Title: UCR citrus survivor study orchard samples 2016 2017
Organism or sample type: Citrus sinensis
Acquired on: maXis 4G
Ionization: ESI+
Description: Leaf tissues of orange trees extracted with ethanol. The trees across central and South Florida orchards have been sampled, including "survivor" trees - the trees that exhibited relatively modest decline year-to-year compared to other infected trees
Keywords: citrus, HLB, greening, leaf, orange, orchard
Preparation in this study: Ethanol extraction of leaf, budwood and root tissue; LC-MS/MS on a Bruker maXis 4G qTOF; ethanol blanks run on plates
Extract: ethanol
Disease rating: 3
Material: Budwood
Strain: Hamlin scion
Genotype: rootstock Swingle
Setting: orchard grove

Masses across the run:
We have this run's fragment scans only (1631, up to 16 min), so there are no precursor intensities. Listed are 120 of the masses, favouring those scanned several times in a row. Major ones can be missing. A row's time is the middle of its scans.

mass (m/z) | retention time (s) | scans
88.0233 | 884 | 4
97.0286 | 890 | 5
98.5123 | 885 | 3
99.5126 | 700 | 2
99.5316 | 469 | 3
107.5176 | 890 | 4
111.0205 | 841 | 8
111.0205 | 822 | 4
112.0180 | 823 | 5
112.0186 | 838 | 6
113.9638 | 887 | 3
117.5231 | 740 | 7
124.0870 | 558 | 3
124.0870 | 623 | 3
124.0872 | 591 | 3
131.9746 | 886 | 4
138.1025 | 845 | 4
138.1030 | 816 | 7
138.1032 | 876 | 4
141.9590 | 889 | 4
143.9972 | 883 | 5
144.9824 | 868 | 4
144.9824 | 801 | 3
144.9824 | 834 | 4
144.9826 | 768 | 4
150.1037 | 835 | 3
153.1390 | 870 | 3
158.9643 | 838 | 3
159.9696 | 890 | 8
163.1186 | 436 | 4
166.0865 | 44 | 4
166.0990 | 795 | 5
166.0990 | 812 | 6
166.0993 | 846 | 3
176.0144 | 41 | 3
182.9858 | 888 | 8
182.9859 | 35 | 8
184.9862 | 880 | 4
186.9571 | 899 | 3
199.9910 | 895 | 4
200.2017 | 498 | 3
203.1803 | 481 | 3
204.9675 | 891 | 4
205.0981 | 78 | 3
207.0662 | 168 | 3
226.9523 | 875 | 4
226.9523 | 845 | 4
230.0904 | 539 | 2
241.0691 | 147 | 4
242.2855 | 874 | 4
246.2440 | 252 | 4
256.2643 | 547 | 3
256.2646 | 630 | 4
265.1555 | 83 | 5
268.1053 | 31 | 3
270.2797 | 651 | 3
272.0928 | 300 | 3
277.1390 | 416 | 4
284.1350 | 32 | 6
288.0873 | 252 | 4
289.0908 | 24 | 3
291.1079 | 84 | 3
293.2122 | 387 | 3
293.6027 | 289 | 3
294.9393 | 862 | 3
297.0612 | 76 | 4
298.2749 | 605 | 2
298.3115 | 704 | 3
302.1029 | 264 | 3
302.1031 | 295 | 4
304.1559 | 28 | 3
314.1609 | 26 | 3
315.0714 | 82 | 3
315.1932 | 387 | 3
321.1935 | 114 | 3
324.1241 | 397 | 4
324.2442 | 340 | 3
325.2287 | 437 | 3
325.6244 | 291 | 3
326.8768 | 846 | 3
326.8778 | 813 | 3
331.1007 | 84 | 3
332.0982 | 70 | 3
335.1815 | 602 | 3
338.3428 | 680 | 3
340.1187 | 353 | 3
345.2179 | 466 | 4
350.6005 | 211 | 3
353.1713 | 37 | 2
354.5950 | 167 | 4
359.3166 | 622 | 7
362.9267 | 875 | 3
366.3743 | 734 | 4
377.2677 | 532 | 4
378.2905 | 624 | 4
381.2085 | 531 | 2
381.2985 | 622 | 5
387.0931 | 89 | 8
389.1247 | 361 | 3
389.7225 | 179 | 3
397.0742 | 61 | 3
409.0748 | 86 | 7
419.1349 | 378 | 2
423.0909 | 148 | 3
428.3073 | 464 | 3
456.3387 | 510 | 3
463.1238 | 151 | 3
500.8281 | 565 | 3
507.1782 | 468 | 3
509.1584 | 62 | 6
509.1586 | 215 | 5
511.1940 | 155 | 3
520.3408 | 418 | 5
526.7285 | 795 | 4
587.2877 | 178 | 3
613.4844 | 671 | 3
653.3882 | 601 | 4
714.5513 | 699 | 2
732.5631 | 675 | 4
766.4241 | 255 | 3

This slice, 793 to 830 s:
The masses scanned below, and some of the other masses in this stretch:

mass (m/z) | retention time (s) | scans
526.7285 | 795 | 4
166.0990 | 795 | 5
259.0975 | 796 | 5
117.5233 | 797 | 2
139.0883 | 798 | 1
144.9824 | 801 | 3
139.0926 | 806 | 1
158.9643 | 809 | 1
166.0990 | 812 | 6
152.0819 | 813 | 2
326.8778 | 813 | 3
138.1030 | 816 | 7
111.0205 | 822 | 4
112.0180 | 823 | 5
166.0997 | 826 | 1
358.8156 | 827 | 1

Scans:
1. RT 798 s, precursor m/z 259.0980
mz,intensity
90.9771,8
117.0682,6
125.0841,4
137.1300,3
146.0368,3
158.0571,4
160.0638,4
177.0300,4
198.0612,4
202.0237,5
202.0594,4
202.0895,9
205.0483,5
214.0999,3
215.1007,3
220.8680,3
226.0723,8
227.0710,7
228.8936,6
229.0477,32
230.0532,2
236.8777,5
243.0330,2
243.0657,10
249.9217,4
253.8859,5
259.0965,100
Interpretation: Composition C15H15O4+; not identified further. A better scan would help confirm this.

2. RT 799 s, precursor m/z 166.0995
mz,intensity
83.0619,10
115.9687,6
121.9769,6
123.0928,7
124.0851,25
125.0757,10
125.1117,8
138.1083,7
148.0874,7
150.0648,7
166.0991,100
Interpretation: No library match. No formula scored well. Neutral losses: HNCO to 123.0928. Low-mass fragments fit 123.0928 C7H11N2+.

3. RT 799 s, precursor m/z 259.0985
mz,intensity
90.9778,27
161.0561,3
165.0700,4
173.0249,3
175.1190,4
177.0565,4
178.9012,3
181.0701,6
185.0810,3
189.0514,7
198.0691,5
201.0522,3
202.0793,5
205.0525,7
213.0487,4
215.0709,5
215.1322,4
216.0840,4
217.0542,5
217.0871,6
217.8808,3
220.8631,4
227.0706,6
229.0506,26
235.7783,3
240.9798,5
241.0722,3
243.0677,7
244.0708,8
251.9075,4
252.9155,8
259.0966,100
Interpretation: Tentative composition C15H15O4+.

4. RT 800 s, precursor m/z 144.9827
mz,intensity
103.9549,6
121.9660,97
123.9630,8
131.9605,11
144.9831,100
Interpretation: Likely inorganic or metal-containing ion. (p = 0.80)

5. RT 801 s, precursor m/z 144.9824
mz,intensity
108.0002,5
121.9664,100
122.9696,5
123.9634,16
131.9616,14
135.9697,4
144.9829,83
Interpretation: Likely inorganic or metal-containing ion. (p = 0.80)

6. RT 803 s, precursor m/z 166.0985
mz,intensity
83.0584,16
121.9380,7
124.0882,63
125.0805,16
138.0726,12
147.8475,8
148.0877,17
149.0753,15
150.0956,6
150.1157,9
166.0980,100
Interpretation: Tentative composition C8H12N3O+. A better scan would help confirm this.

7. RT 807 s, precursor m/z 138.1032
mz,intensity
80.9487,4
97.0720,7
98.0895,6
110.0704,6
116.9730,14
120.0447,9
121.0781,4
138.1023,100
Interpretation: Tentative composition C7H12N3+. A better scan would help confirm this.

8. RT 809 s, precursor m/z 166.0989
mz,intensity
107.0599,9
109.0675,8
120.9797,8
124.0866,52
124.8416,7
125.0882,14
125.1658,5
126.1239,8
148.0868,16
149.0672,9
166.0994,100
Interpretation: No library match. Tentative formulas, best first: C8H12N3O+, score 0.17.

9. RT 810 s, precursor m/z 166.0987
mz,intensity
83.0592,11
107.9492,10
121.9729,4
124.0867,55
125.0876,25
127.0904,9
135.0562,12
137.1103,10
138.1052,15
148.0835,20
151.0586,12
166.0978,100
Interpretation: Tentative composition C8H12N3O+. A better scan would help confirm this.

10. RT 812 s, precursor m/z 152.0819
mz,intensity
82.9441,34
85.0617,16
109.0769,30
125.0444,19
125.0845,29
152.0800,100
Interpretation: Tentative composition C7H10N3O+.

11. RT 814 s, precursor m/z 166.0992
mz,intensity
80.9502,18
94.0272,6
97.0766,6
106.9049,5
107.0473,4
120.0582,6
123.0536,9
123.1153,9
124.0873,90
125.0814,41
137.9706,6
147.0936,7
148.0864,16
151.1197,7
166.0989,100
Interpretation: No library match. No formula scored well. Neutral losses: C2H2O to 124.0873. Low-mass fragments fit 97.0766 C5H9N2+.

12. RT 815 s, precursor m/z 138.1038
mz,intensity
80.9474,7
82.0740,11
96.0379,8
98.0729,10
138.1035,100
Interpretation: Composition C7H12N3+; not identified further. A better scan would help confirm this.

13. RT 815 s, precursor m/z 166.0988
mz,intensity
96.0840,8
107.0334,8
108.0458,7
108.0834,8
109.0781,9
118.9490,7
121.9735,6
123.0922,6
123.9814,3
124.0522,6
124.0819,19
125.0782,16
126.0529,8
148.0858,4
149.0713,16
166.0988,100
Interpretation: Tentative composition C8H12N3O+. A better scan would help confirm this.

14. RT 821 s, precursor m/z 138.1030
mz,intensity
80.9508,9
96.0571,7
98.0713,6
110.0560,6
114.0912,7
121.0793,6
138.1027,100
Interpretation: Tentative composition C7H12N3+. A better scan would help confirm this.

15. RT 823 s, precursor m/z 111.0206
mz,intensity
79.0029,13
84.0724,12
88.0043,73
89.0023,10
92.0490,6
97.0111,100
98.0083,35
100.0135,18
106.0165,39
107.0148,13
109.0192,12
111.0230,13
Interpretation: Tentative composition C2H8O3P+. A better scan would help confirm this. Some main peaks are unassigned, so the spectrum may be mixed.

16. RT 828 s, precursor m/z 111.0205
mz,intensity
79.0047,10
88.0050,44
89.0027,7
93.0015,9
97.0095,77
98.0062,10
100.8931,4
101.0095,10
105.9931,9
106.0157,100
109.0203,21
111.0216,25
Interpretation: Tentative composition C2H8O3P+. A better scan would help confirm this. Some main peaks are unassigned, so the spectrum may be mixed.

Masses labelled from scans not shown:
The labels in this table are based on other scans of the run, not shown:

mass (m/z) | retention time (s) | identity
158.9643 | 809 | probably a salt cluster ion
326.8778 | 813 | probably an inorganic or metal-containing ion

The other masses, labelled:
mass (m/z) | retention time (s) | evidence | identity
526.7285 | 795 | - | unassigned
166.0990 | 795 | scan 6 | tentatively C8H12N3O+
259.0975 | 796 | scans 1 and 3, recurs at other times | probably C15H15O4+ (perhaps background, or a peak's tail)
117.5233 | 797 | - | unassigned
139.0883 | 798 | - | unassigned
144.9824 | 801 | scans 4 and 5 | probably an inorganic or metal-containing ion
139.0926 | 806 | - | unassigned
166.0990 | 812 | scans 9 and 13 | tentatively C8H12N3O+
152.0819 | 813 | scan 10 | tentatively C7H10N3O+
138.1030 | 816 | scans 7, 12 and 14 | tentatively C7H12N3+
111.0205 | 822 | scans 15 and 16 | tentatively C2H8O3P+ (the spectrum may be mixed)
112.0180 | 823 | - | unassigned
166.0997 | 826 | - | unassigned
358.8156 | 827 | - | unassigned